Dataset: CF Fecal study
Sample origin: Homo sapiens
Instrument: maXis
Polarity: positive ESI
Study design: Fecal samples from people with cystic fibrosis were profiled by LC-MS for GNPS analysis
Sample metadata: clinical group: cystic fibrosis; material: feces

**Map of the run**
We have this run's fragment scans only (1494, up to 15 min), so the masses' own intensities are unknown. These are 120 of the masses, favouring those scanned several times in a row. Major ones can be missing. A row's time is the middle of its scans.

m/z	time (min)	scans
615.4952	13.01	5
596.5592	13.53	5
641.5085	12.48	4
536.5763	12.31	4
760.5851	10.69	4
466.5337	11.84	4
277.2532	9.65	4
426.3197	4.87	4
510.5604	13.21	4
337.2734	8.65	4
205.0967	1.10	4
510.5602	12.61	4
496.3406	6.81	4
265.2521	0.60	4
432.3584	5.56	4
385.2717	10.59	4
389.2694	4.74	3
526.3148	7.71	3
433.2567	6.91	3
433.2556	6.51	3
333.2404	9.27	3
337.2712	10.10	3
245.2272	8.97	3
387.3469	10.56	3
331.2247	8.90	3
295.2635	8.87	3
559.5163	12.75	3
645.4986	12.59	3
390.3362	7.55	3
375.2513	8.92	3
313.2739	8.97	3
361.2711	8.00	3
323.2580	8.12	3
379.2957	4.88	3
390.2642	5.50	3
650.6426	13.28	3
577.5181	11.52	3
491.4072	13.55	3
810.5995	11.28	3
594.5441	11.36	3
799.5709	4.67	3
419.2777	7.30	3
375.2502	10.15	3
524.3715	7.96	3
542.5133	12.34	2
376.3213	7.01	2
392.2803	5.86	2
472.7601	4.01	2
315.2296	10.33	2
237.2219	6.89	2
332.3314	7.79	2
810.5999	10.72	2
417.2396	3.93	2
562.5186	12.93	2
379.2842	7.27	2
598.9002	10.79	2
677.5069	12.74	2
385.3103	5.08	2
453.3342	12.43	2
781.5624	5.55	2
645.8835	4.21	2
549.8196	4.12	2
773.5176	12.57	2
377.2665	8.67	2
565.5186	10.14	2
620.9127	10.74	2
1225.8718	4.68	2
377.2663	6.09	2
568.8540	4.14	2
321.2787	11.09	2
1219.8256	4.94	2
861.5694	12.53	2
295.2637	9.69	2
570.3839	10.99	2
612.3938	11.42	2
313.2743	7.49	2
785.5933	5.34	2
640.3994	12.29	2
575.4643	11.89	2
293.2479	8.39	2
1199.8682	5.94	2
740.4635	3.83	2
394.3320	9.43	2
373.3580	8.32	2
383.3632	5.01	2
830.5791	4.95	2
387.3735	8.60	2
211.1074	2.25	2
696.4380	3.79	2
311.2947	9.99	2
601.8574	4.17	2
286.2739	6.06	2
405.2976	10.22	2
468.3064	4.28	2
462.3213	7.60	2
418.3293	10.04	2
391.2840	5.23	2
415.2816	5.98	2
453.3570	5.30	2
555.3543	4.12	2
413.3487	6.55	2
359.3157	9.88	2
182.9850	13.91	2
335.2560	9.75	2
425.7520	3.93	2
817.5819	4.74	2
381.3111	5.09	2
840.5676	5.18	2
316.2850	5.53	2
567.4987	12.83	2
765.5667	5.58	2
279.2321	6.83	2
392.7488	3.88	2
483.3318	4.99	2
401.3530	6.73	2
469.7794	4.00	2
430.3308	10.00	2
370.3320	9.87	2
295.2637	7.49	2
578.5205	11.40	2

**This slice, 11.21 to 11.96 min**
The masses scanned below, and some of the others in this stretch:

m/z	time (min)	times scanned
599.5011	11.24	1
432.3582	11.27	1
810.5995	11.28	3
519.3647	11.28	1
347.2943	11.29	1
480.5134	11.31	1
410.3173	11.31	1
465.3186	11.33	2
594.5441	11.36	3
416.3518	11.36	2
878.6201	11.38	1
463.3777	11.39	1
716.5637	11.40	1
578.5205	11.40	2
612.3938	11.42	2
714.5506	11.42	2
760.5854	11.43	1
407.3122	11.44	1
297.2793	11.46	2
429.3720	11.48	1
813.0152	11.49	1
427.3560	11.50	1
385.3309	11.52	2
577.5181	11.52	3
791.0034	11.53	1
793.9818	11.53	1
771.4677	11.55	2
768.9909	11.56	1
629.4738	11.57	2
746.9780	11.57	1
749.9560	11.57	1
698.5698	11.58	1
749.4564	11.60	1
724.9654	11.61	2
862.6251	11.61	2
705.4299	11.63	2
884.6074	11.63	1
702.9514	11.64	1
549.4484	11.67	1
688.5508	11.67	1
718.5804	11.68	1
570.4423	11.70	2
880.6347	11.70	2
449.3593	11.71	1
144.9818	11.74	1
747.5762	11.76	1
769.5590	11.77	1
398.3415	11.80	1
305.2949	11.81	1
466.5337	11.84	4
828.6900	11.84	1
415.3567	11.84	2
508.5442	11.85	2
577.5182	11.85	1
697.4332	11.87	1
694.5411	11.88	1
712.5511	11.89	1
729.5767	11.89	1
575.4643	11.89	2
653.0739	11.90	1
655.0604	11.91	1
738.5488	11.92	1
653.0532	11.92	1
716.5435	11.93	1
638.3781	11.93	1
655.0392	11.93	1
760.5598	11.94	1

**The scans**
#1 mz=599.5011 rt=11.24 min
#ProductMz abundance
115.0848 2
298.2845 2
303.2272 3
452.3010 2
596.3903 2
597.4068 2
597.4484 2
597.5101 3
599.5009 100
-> Ion formula C37H68NaO4+; adduct and structure open. A better scan would help confirm this.

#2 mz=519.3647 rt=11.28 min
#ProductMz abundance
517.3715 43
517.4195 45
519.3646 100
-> Tentative composition C30H51N2O3S+. A better scan would help confirm this.

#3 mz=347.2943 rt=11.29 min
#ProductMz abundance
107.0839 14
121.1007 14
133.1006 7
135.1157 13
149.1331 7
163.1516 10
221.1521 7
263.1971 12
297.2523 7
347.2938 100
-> Tentatively the lipid FA 22:4 methyl ester (C23H38O2, [M+H]+).

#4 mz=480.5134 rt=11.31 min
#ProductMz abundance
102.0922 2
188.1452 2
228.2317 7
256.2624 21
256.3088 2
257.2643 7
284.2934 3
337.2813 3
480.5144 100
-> Likely formula C32H65NO ([M+H]+, ion C32H66NO+). Estimated probability 0.95.
Peak formulas, by exact mass:
102.0922: C5H12NO+
228.2317: C14H30NO+
256.2624: C16H34NO+
284.2934: C18H38NO+
480.5144: C32H66NO+ (precursor)
Chance of each structure for C32H65NO [M+H]+:
N-octadecyltetradecanamide, CCCCCCCCCCCCCCCCCCNC(=O)CCCCCCCCCCCCC (0.46)
N-hexadecylhexadecanamide, CCCCCCCCCCCCCCCCNC(=O)CCCCCCCCCCCCCCC (0.17)
something else (0.37)

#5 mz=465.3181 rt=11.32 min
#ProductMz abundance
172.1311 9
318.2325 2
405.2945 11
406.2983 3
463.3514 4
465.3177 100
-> Ion formula C25H46NaO6+; adduct and structure open. Another ion of the same compound would help confirm this.

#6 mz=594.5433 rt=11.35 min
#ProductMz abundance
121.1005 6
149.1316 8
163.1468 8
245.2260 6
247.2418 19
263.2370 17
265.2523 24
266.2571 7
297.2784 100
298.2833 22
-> Likely formula C37H68O4 ([M+NH4]+, ion C37H72NO4+). Estimated probability 0.92.
Peak formulas, by exact mass:
121.1005: C9H13+
149.1316: C11H17+
163.1468: C12H19+
245.2260: C18H29+
247.2418: C18H31+
263.2370: C18H31O+
265.2523: C18H33O+
297.2784: C19H37O2+
Chance of each structure for C37H68O4 [M+NH4]+:
methyl (Z,12R)-12-[(Z)-octadec-9-enoyl]oxyoctadec-9-enoate, CCCCCCCCC=CCCCCCCCC(=O)OC(CC=CCCCCCCCC(=O)OC)CCCCCC (0.25)
9-[(9Z,12Z)-octadeca-9,12-dienoyl]oxynonadecanoic acid, CCCCCC=CCC=CCCCCCCCC(=O)OC(CCCCCCCCCC)CCCCCCCC(=O)O (0.08)
something else (0.67)

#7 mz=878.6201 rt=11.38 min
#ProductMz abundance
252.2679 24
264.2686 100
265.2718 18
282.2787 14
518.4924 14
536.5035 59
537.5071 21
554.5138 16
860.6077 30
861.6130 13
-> Tentatively the lipid Hex2Cer 34:1;O3 (C46H87NO14, [M+H]+). Estimated probability 0.89.
Peak formulas, by exact mass:
252.2679: C17H34N+
264.2686: C18H34N+
282.2787: C18H36NO+
518.4924: C34H64NO2+
536.5035: C34H66NO3+
554.5138: C34H68NO4+
860.6077: C46H86NO13+

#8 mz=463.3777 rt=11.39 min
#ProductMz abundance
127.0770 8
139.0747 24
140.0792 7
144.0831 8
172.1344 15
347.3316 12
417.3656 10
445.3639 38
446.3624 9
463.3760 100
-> Tentative composition C29H51O4+. A better scan would help confirm this.

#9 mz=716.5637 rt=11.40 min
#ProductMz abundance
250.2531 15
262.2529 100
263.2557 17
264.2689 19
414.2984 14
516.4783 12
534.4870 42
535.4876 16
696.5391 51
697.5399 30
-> Probably HexCer 34:1;O3, C40H77NO9, as [M+H]+. Estimated probability 0.80.
Peak formulas, by exact mass:
250.2531: C17H32N+
262.2529: C18H32N+
264.2689: C18H34N+
534.4870: C34H64NO3+

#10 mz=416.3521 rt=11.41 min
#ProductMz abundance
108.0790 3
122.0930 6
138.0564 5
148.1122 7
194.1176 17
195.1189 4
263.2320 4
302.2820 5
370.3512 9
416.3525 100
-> Tentative composition C27H46NO2+. A better scan would help confirm this. Estimated probability 0.70.
Peak formulas, by exact mass:
148.1122: C10H14N+
194.1176: C11H16NO2+
302.2820: C21H36N+
416.3525: C27H46NO2+ (precursor)
Chance of each structure for C27H45NO2 [M+H]+:
ethyl 4-(octadec-9-enylamino)benzoate, CCCCCCCCC=CCCCCCCCCNc1ccc(C(=O)OCC)cc1 (0.11)
something else (0.89)

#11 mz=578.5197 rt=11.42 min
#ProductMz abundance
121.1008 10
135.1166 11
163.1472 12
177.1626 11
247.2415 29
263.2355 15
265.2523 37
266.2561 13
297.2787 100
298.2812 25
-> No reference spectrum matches. No formula scored well. Small ions: 135.1166 C10H15+, 121.1008 C9H13+.

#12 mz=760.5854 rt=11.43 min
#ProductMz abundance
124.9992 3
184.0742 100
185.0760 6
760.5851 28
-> Likely formula C42H82NO8P ([M+H]+, ion C42H83NO8P+). Estimated probability 0.96.

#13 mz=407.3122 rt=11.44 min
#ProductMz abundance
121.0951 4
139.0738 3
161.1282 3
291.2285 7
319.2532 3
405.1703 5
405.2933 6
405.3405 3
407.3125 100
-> Ion formula C23H44NaO4+; adduct and structure open. Another ion of the same compound would help confirm this.

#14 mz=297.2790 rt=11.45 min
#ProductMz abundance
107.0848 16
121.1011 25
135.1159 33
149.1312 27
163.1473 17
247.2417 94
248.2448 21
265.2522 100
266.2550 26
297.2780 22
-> Ion formula C19H37O2+; adduct and structure open. Estimated probability 1.00.
Peak formulas, by exact mass:
107.0848: C8H11+
121.1011: C9H13+
135.1159: C10H15+
149.1312: C11H17+
163.1473: C12H19+
247.2417: C18H31+
265.2522: C18H33O+
297.2780: C19H37O2+ (precursor)

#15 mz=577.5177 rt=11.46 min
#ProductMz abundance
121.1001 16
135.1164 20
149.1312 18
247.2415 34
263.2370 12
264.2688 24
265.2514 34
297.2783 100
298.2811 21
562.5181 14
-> Ion formula C37H69O4+; adduct and structure open. Estimated probability 0.99. Class: Fatty Acyls.
Peak formulas, by exact mass:
121.1001: C9H13+
135.1164: C10H15+
149.1312: C11H17+
247.2415: C18H31+
263.2370: C18H31O+
265.2514: C18H33O+
297.2783: C19H37O2+

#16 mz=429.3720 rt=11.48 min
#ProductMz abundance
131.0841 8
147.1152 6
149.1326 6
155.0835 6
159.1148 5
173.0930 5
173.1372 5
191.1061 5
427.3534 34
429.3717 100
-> Ion formula C29H49O2+; adduct and structure open. A better scan would help confirm this.

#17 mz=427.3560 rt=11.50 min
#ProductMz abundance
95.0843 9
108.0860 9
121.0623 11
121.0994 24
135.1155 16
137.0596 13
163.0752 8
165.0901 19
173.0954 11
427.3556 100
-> Tentative composition C29H47O2+.

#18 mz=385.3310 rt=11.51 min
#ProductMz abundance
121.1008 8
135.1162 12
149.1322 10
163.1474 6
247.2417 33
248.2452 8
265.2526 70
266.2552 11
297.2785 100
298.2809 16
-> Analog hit: Methyl 12-hydroxyoctadecanoate | CCCCCCC(O)CCCCCCCCCCC(=O)OC | [M+H]+ | delta +70.0419 | +C4H6O. That gives C23H44O4 ([M+H]+). The link is tentative.
Peak formulas, by exact mass:
121.1008: C9H13+
135.1162: C10H15+
149.1322: C11H17+
163.1474: C12H19+
265.2526: C18H33O+
297.2785: C19H37O2+

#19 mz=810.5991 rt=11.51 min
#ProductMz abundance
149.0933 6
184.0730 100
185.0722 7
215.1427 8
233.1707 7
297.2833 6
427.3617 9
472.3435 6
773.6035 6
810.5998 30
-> Lipid: PC 38:4 (C46H84NO8P, [M+H]+).
Peak formulas, by exact mass:
184.0730: C5H15NO4P+
215.1427: C15H19O+
472.3435: C29H46NO4+
810.5998: C46H85NO8P+ (precursor)

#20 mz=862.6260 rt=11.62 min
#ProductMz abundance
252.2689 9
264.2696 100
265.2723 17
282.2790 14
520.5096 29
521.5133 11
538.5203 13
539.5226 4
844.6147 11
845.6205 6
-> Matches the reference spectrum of Hex2Cer 18:1;O2/16:0: C46H87NO13, ion [M+H]+.
Peak formulas, by exact mass:
252.2689: C17H34N+
264.2696: C18H34N+
282.2790: C18H36NO+
520.5096: C34H66NO2+
538.5203: C34H68NO3+
844.6147: C46H86NO12+

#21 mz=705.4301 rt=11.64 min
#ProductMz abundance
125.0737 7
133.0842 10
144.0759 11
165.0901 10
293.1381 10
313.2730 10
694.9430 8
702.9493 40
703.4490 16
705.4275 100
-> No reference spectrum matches. No formula scored well. Small ions: 144.0759 C5H10N3O2+.

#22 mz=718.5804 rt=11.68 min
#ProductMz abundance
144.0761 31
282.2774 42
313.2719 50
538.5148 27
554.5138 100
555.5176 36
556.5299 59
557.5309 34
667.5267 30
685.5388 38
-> Tentatively the lipid HexCer 34:0;O3 (C40H79NO9, [M+H]+). Estimated probability 0.64.
Peak formulas, by exact mass:
282.2774: C18H36NO+
313.2719: C19H37O3+
538.5148: C34H68NO3+
554.5138: C34H68NO4+
556.5299: C34H70NO4+
557.5309: C38H69O2+

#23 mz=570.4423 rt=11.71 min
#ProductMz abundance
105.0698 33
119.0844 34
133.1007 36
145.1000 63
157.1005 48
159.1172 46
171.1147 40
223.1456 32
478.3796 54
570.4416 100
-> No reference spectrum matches. No formula scored well. Small ions: 159.1172 C12H15+, 157.1005 C12H13+, 133.1007 C10H13+, 105.0698 C8H9+.

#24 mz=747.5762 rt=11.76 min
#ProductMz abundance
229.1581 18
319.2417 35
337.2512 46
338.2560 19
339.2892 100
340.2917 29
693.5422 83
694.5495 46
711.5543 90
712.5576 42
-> Likely formula C45H78O8 ([M+H]+, ion C45H79O8+). Estimated probability 0.79. Class: Steroids and steroid derivatives.
Peak formulas, by exact mass:
229.1581: C16H21O+
319.2417: C24H31+
337.2512: C24H33O+
339.2892: C21H39O3+
693.5422: C45H73O5+
694.5495: C45H74O5+•
711.5543: C45H75O6+
Chance of each structure for C45H78O8 [M+H]+:
CCCCCCCCC=CCCCCCCCC(=O)OC(CO)COC(=O)CCC(C)C1CCC2C3C(O)CC4CC(O)CCC4(C)C3CC(O)C12C (in silico) (0.12)
CCCCCCCCC=CCCCCCCCC(=O)OCC(CO)OC(=O)CCC(C)C1CCC2C3C(O)CC4CC(O)CCC4(C)C3CC(O)C12C (in silico) (0.08)
something else (0.80)

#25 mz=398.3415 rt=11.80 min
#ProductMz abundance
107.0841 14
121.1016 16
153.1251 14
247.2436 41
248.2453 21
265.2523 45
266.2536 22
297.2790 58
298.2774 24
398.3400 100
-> Tentative composition C27H44NO+. A better scan would help confirm this.

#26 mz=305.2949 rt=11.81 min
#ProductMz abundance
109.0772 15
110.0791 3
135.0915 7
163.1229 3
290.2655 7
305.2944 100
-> Tentative composition C20H37N2+. A better scan would help confirm this.

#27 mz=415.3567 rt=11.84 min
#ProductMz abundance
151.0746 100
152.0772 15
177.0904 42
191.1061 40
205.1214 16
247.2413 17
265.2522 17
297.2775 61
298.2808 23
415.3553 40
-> Tentative composition C28H47O2+. Estimated probability 0.71.
Peak formulas, by exact mass:
151.0746: C9H11O2+
177.0904: C11H13O2+
191.1061: C12H15O2+
205.1214: C13H17O2+
247.2413: C18H31+
265.2522: C18H33O+
297.2775: C19H37O2+
415.3553: C28H47O2+ (precursor)

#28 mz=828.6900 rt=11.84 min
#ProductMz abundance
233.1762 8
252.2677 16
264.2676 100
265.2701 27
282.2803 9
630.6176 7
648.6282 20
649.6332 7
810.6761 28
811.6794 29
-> Likely formula C48H93NO9 ([M+H]+, ion C48H94NO9+). Estimated probability 0.96.
Peak formulas, by exact mass:
252.2677: C17H34N+
264.2676: C18H34N+
282.2803: C18H36NO+
630.6176: C42H80NO2+
648.6282: C42H82NO3+
810.6761: C48H92NO8+
Chance of each structure for C48H93NO9 [M+H]+:
CCCCCCCCCCCCCC=CC(O)C(COC1OC(CO)C(O)C(O)C1O)NC(=O)OCCCCCCCCCCCCCCCCCCCCCCC (0.07)
something else (0.93)

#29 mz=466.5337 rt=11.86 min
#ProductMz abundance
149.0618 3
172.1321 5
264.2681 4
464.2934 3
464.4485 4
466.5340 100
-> Tentative composition C32H68N+.

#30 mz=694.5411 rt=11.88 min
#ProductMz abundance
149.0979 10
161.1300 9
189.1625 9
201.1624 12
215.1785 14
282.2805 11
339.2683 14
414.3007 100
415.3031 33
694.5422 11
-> Tentative composition C44H72NO5+. A better scan would help confirm this. Estimated probability 0.75.
Peak formulas, by exact mass:
189.1625: C14H21+
201.1624: C15H21+
215.1785: C16H23+
282.2805: C18H36NO+
339.2683: C24H35O+
414.3007: C26H40NO3+
694.5422: C44H72NO5+ (precursor)

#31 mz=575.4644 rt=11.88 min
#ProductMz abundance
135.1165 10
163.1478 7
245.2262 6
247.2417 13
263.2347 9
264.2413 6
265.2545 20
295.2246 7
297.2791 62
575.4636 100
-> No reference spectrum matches. No formula scored well. Small ions: 163.1478 C12H19+, 135.1165 C10H15+.

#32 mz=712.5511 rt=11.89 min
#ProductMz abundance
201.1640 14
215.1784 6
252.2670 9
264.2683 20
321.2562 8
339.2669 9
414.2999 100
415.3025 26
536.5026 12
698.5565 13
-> [M+H]+ of C44H73NO6; a weak lead is CCCCCC=CCC=CCCCCCCCC(=O)OC1CCC2(C)C(CCC3C2CC(O)C2(C)C(C(C)CCC(=O)NCC(=O)O)CCC32)C1 or something close to it. Estimated probability 0.52.
Peak formulas, by exact mass:
201.1640: C15H21+
215.1784: C16H23+
252.2670: C17H34N+
264.2683: C18H34N+
321.2562: C24H33+
339.2669: C24H35O+
414.2999: C26H40NO3+
536.5026: C34H66NO3+
Chance of each structure for C44H73NO6 [M+H]+:
CCCCCC=CCC=CCCCCCCCC(=O)OC1CCC2(C)C(CCC3C2CC(O)C2(C)C(C(C)CCC(=O)NCC(=O)O)CCC32)C1 (0.28)
something else (0.72)

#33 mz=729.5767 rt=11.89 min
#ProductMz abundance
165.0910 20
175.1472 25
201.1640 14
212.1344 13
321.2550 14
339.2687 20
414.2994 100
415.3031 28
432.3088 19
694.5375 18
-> Appears at about the same time as scan 32, and the two masses fit one molecule, C44H73NO6, as [M+H]+ there and [M+NH4]+ here. The ion is then C44H77N2O6+.
Peak formulas, by exact mass:
165.0910: C10H13O2+
175.1472: C13H19+
201.1640: C15H21+
339.2687: C24H35O+
414.2994: C26H40NO3+
432.3088: C26H42NO4+
694.5375: C44H72NO5+

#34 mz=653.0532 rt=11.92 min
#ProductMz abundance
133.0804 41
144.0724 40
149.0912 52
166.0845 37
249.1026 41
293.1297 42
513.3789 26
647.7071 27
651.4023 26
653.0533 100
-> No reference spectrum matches. No formula scored well. Small ions: 149.0912 C5H13N2O3+.

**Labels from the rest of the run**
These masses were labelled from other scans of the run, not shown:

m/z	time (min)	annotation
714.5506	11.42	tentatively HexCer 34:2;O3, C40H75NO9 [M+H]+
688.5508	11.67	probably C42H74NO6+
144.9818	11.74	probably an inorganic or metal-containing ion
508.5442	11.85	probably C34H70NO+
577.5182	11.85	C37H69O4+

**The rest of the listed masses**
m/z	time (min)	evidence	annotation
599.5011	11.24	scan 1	probably C37H68NaO4+
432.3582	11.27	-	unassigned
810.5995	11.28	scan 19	PC 38:4, C46H84NO8P [M+H]+
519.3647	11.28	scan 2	tentatively C30H51N2O3S+
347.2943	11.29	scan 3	tentatively FA 22:4 methyl ester, C23H38O2 [M+H]+
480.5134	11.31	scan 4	probably C32H65NO [M+H]+
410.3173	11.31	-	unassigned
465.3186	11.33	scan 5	probably C25H46NaO6+
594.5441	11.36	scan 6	probably C37H68O4 [M+NH4]+
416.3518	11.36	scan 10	tentatively C27H46NO2+
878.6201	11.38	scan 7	tentatively Hex2Cer 34:1;O3, C46H87NO14 [M+H]+
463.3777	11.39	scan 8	tentatively C29H51O4+
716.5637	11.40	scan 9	likely HexCer 34:1;O3, C40H77NO9 [M+H]+
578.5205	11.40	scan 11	unassigned
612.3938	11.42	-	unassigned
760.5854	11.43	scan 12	probably C42H82NO8P [M+H]+
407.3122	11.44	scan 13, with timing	probably [M+Na]+ of the molecule that gives 385.3309 (C23H44O4)
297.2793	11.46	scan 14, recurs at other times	C19H37O2+ (perhaps background, or a peak's tail)
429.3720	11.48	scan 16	probably C29H49O2+
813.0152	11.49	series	probably a PEG-type polymer or detergent, one of a series with steps of C2H4O
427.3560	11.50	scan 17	tentatively C29H47O2+
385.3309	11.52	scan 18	probably C23H44O4 [M+H]+
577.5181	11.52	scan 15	C37H69O4+
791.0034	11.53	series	probably a PEG-type polymer or detergent, one of a series with steps of C2H4O
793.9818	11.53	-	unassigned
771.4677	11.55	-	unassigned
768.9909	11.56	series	probably a PEG-type polymer or detergent, one of a series with steps of C2H4O
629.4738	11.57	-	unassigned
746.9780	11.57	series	probably a PEG-type polymer or detergent, one of a series with steps of C2H4O
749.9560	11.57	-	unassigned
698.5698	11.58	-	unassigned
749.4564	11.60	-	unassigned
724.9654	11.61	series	probably a PEG-type polymer or detergent, one of a series with steps of C2H4O
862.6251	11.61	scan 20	putatively Hex2Cer 18:1;O2/16:0, C46H87NO13 [M+H]+
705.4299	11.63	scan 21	unassigned
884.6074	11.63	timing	probably [M+Na]+ of the molecule that gives 862.6251 (putatively Hex2Cer 18:1;O2/16:0)
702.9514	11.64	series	probably a PEG-type polymer or detergent, one of a series with steps of C2H4O
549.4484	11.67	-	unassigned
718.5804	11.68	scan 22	tentatively HexCer 34:0;O3, C40H79NO9 [M+H]+
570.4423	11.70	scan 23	unassigned
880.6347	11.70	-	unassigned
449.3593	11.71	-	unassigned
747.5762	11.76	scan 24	probably C45H78O8 [M+H]+
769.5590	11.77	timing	probably [M+Na]+ of the molecule that gives 747.5762 (C45H78O8)
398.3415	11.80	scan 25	tentatively C27H44NO+
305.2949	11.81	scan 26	tentatively C20H37N2+
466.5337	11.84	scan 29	tentatively C32H68N+
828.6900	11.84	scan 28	probably C48H93NO9 [M+H]+
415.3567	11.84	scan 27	tentatively C28H47O2+
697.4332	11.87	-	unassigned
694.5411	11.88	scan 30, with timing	probably [M+H-H2O]+ of the molecule that gives 712.5511 (C44H73NO6)
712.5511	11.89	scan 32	tentatively CCCCCC=CCC=CCCCCCCCC(=O)OC1CCC2(C)C(CCC3C2CC(O)C2(C)C(C(C)CCC(=O)NCC(=O)O)CCC32)C1 or an isomer, C44H73NO6 [M+H]+
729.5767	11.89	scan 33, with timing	probably [M+NH4]+ of the molecule that gives 712.5511 (C44H73NO6)
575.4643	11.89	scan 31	unassigned
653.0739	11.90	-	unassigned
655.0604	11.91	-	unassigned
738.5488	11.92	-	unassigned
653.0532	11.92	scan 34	unassigned
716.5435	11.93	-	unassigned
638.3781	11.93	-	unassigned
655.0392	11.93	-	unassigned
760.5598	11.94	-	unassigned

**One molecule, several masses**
- At 11.52 min, 2 masses probably come from one molecule, C23H44O4: 385.3309 [M+H]+ and 407.3122 [M+Na]+.
- At 11.61 min, 2 masses probably come from one molecule, putatively Hex2Cer 18:1;O2/16:0 (C46H87NO13): 862.6251 [M+H]+ and 884.6074 [M+Na]+.
- At 11.76 min, 2 masses probably come from one molecule, C45H78O8: 747.5762 [M+H]+ and 769.5590 [M+Na]+.
- At 11.89 min, 3 masses probably come from one molecule, tentatively CCCCCC=CCC=CCCCCCCCC(=O)OC1CCC2(C)C(CCC3C2CC(O)C2(C)C(C(C)CCC(=O)NCC(=O)O)CCC32)C1 or an isomer (C44H73NO6): 712.5511 [M+H]+, 729.5767 [M+NH4]+ and 694.5411 [M+H-H2O]+.